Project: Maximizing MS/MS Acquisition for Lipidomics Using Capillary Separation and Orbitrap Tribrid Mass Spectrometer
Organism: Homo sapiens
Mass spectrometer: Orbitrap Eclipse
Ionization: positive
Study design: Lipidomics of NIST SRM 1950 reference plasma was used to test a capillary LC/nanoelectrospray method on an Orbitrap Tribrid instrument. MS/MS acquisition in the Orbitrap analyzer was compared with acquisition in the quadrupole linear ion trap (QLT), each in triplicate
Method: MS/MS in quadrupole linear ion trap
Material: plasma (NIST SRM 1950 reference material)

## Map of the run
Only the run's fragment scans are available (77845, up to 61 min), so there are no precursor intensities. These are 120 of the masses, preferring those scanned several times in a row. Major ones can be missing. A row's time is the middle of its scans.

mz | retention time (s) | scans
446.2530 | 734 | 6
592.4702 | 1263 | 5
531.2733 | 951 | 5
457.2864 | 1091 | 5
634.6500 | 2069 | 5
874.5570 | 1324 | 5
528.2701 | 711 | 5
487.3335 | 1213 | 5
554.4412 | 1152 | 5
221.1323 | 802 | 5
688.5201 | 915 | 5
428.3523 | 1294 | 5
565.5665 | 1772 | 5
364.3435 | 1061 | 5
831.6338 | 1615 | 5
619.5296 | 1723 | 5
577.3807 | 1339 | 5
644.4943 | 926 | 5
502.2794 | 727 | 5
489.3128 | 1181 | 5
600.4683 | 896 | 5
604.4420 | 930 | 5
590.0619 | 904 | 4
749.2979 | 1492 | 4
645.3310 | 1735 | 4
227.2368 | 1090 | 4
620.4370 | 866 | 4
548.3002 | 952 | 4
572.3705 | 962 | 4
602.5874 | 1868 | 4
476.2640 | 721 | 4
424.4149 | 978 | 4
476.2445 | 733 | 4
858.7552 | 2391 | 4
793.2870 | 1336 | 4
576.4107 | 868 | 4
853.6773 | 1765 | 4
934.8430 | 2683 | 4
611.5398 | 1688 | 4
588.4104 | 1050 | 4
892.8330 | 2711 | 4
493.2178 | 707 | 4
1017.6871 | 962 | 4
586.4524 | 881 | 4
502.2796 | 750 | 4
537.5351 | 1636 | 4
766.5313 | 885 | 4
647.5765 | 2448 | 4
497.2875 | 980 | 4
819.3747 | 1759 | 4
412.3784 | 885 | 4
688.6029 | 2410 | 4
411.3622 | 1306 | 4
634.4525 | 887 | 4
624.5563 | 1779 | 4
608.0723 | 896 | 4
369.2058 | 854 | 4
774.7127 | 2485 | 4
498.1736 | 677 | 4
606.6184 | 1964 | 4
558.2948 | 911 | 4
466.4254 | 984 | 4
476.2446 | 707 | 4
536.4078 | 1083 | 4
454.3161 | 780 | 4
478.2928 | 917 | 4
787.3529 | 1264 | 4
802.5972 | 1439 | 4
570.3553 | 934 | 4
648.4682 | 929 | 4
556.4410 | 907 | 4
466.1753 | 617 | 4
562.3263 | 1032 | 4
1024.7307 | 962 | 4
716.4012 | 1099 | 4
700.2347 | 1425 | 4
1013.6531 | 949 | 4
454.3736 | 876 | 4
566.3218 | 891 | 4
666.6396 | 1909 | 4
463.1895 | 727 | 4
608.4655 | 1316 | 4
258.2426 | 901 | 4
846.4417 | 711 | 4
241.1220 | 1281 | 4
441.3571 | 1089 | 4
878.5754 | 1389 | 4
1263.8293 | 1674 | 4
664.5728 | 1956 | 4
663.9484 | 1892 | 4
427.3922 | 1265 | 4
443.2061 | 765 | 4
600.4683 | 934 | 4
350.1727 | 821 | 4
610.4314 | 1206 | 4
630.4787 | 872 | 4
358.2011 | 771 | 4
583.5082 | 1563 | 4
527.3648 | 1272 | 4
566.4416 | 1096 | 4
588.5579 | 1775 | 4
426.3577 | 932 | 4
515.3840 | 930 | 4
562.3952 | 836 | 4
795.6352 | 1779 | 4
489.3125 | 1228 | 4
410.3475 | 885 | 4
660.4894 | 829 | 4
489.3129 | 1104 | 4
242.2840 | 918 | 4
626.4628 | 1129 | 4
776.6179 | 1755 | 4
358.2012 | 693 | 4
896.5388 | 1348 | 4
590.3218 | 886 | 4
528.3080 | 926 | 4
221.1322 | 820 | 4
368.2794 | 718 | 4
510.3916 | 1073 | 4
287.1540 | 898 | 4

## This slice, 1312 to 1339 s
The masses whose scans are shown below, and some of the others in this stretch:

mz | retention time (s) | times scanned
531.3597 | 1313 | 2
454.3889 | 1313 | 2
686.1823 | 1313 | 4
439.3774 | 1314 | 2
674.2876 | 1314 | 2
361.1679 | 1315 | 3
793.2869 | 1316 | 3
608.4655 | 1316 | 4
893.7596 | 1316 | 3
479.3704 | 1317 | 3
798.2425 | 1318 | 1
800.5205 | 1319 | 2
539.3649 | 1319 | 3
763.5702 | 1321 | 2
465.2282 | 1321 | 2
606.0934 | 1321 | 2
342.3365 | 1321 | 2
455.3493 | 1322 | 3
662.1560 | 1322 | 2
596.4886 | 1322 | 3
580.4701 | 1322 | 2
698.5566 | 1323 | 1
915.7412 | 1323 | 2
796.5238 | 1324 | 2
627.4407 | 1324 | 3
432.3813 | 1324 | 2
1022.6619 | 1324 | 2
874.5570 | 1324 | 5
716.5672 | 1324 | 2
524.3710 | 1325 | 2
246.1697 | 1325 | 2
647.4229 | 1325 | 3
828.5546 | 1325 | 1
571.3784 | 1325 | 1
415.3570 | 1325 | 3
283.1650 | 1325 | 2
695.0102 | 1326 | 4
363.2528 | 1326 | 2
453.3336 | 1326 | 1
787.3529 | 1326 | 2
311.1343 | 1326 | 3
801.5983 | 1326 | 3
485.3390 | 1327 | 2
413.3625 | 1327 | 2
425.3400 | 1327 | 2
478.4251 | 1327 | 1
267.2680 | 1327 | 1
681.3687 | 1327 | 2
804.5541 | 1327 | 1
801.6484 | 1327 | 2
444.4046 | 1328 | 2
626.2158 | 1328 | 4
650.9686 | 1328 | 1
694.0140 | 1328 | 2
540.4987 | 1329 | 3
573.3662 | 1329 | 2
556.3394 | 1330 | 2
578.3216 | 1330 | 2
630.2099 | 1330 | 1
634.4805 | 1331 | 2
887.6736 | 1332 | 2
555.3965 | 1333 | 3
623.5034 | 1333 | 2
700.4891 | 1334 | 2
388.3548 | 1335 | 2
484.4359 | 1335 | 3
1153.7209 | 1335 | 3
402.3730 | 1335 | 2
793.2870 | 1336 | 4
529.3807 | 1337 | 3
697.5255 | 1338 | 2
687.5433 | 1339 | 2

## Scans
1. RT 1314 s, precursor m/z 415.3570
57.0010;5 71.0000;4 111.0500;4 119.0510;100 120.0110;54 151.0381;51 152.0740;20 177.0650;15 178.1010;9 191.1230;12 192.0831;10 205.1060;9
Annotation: The ion is C28H47O2+. A better scan would help confirm this. Much of the strong signal is not assigned to this ion.

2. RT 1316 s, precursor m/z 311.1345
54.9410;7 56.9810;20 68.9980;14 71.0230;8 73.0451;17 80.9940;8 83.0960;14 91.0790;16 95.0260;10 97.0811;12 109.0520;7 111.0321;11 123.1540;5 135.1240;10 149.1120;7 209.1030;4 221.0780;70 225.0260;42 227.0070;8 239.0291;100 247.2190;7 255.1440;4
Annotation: Reads as metal adduct ion. A better scan would help confirm this. Confidence 0.85.

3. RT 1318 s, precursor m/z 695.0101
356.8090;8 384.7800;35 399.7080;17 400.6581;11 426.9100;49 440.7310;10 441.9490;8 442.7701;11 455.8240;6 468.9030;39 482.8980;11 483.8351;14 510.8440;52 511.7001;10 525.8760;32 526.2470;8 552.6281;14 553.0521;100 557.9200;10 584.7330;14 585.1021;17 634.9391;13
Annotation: Reads as inorganic or metal-containing ion. Confidence 0.65.

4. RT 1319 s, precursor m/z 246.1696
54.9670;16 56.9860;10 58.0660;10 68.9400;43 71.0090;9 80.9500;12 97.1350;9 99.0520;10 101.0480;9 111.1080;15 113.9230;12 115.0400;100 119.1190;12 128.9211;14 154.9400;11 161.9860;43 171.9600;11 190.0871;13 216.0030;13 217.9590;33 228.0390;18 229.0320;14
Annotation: Ion formula probably C12H24NO4+. A better scan would help confirm this. Much of the strong signal is not assigned to this ion.

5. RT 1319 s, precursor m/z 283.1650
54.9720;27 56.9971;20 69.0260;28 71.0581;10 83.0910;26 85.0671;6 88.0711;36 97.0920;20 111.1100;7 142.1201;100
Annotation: Ion formula probably C14H23N2O4+. A better scan would help confirm this. Much of the strong signal is not assigned to this ion.

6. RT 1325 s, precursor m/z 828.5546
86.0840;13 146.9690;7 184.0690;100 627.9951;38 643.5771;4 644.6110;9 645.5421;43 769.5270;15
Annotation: Ion formula probably C48H79NO8P+.

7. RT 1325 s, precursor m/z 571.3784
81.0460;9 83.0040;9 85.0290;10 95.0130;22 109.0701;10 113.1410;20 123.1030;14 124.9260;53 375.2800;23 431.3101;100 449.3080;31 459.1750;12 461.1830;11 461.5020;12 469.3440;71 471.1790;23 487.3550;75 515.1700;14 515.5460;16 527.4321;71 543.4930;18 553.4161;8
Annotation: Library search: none. Formula: undetermined.

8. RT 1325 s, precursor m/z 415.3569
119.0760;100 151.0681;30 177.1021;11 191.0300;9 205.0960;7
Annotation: The ion is C28H47O2+. A better scan would help confirm this. Much of the strong signal is not assigned to this ion.

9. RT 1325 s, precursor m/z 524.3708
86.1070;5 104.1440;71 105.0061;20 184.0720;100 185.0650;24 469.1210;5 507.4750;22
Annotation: The ion is C26H55NO7P+. Confidence 0.99. Class: Glycerophospholipids.
Peak formulas, by exact mass: m/z 184.0720 C5H15NO4P+

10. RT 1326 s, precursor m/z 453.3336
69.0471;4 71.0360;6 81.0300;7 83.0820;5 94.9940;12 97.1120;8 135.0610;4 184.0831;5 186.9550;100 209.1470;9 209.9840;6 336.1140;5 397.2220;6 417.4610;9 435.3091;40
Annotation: Ion formula probably C28H46NaO3+. Another ion of the same compound would help confirm this.

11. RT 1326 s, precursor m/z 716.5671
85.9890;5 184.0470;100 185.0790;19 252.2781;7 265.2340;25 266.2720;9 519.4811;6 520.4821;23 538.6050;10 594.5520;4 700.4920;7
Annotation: The ion is C40H78NO9+. A better scan would help confirm this. Much of the strong signal is not assigned to this ion.

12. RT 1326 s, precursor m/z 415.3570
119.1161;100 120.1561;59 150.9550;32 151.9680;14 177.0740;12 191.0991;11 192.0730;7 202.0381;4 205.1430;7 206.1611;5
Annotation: The ion is C28H47O2+. A better scan would help confirm this. Much of the strong signal is not assigned to this ion.

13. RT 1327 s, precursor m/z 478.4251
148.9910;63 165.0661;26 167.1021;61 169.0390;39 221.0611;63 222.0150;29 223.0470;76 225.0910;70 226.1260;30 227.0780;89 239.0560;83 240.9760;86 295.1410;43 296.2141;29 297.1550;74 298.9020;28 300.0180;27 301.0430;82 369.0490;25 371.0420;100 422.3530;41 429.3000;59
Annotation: Ion formula probably C30H56NO3+. Much of the strong signal is not assigned to this ion.

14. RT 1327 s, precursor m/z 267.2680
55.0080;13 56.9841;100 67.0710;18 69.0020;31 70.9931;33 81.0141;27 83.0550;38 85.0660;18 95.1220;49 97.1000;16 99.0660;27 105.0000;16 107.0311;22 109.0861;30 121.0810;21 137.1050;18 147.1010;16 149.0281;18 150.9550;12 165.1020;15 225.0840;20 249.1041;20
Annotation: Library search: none. Formula: undetermined.

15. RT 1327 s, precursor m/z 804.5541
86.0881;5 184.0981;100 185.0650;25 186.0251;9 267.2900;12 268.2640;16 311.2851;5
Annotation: Ion formula probably C46H79NO8P+. A better scan would help confirm this.

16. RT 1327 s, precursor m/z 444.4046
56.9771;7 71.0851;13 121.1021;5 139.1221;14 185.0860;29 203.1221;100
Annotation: The ion is C26H54NO4+. A better scan would help confirm this. Much of the strong signal is not assigned to this ion.

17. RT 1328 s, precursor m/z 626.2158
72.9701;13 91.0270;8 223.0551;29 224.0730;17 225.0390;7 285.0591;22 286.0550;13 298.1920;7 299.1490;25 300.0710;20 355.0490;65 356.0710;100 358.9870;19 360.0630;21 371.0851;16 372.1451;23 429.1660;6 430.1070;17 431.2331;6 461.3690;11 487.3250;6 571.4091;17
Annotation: Reads as siloxane background ion. A better scan would help confirm this. Confidence 0.93.

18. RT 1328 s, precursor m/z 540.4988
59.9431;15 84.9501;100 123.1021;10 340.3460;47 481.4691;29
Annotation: Ion formula probably C33H66NO4+.

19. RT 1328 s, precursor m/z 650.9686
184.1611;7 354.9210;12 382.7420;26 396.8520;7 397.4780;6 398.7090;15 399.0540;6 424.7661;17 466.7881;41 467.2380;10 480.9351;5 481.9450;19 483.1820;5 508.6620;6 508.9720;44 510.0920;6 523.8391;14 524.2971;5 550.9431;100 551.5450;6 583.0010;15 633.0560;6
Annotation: Reads as inorganic or metal-containing ion. Confidence 0.65.

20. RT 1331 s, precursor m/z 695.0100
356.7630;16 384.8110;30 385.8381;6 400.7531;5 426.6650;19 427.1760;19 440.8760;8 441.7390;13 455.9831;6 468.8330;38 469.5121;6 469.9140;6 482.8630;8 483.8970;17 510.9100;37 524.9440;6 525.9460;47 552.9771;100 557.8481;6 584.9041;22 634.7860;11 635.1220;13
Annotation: Reads as inorganic or metal-containing ion. Confidence 0.65.

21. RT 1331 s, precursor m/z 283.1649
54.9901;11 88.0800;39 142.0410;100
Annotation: Ion formula probably C14H23N2O4+. A better scan would help confirm this. Confidence 0.73.
Candidates for C7H11NO2 [2M+H]+, with the chance of each: 0.24 1-morpholin-4-ylprop-2-en-1-one, C=CC(=O)N1CCOCC1 | 0.76 not listed
Peak formulas, by exact mass: m/z 142.0410 C10H6O+•

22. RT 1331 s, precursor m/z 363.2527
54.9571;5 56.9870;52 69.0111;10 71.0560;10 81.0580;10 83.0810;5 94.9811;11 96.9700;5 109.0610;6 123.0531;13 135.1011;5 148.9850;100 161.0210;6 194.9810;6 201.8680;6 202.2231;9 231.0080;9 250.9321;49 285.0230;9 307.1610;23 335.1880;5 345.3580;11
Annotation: Ion formula probably C22H35O4+. A better scan would help confirm this. Much of the strong signal is not assigned to this ion.

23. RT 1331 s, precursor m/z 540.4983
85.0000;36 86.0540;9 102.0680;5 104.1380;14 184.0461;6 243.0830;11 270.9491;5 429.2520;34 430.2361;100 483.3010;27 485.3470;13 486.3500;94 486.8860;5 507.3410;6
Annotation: Ion formula probably C33H66NO4+. Much of the strong signal is not assigned to this ion.

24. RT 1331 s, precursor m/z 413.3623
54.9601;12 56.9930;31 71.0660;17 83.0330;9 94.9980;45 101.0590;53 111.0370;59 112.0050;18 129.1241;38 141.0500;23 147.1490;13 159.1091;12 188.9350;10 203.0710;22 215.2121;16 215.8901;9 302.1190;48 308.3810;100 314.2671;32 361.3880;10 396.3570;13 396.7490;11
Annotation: Ion formula probably C25H49O4+. Much of the strong signal is not assigned to this ion.

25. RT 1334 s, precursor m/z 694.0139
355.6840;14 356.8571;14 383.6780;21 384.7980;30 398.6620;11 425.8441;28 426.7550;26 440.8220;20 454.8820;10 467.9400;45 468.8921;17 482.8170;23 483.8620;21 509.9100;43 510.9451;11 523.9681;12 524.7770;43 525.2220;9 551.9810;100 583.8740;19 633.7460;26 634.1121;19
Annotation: Reads as inorganic or metal-containing ion. Confidence 0.65.

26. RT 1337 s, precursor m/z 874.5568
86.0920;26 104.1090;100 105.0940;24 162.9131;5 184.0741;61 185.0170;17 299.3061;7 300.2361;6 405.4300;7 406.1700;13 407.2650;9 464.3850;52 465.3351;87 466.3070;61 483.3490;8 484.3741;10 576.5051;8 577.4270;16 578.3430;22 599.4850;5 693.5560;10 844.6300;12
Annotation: Ion formula probably C47H82NNaO10P+.

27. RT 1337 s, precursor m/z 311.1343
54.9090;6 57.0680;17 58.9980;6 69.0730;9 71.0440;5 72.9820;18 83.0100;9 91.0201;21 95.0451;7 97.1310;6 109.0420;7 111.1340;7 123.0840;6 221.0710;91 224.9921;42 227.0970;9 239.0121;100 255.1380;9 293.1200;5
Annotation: Reads as siloxane background ion. A better scan would help confirm this. Confidence 0.93.

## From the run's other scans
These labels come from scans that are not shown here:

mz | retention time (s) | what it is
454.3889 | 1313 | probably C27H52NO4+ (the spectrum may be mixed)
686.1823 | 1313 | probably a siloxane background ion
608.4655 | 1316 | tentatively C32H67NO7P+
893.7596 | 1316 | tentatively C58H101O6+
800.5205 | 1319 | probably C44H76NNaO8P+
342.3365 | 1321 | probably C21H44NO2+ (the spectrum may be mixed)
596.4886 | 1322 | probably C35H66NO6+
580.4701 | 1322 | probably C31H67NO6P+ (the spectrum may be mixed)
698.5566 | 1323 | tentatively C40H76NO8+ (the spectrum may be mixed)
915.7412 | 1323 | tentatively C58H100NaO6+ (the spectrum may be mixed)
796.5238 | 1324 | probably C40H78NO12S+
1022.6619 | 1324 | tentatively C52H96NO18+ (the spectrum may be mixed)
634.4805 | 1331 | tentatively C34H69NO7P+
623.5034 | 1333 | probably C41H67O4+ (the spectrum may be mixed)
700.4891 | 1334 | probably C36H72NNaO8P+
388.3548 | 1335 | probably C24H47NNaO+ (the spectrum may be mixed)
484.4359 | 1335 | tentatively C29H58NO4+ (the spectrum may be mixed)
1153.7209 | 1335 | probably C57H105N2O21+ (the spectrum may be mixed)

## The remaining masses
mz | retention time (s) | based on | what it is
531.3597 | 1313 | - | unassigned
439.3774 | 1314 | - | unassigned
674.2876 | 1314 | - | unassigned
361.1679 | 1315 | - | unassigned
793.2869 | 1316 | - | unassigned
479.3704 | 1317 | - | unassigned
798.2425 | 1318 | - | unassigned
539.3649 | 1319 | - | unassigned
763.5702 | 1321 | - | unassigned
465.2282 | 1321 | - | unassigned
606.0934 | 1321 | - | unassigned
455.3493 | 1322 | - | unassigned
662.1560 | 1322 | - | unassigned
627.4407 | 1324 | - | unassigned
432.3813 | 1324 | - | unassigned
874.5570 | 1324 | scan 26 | tentatively C47H82NNaO10P+
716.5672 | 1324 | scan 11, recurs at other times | probably C40H78NO9+ (the spectrum may be mixed) (perhaps background, or a peak's tail)
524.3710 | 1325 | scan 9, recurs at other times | C26H55NO7P+ (perhaps background, or a peak's tail)
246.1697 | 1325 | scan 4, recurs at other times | tentatively C12H24NO4+ (the spectrum may be mixed) (perhaps background, or a peak's tail)
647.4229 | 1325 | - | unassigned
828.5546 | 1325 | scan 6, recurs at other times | tentatively C48H79NO8P+ (perhaps background, or a peak's tail)
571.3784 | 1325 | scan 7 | unassigned
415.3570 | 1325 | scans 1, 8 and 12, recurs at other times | probably C28H47O2+ (the spectrum may be mixed) (perhaps background, or a peak's tail)
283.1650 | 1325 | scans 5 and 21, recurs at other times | tentatively C14H23N2O4+ (the spectrum may be mixed) (perhaps background, or a peak's tail)
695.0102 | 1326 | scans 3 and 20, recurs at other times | probably an inorganic or metal-containing ion (perhaps background, or a peak's tail)
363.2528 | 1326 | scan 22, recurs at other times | tentatively C22H35O4+ (the spectrum may be mixed) (perhaps background, or a peak's tail)
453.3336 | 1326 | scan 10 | tentatively C28H46NaO3+
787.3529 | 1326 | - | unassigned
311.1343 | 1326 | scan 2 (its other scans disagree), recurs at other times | probably a metal adduct ion (perhaps background, or a peak's tail)
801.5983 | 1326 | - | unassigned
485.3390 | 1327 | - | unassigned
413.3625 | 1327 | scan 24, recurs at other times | tentatively C25H49O4+ (the spectrum may be mixed) (perhaps background, or a peak's tail)
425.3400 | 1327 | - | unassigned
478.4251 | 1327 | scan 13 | tentatively C30H56NO3+ (the spectrum may be mixed)
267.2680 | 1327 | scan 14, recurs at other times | unassigned (perhaps background, or a peak's tail)
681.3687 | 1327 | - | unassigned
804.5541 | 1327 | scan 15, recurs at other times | tentatively C46H79NO8P+ (perhaps background, or a peak's tail)
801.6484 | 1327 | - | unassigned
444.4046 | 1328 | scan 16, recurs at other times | probably C26H54NO4+ (the spectrum may be mixed) (perhaps background, or a peak's tail)
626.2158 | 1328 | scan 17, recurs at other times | probably a siloxane background ion (perhaps background, or a peak's tail)
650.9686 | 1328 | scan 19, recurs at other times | probably an inorganic or metal-containing ion (perhaps background, or a peak's tail)
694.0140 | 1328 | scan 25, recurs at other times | probably an inorganic or metal-containing ion (perhaps background, or a peak's tail)
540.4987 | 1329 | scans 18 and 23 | tentatively C33H66NO4+
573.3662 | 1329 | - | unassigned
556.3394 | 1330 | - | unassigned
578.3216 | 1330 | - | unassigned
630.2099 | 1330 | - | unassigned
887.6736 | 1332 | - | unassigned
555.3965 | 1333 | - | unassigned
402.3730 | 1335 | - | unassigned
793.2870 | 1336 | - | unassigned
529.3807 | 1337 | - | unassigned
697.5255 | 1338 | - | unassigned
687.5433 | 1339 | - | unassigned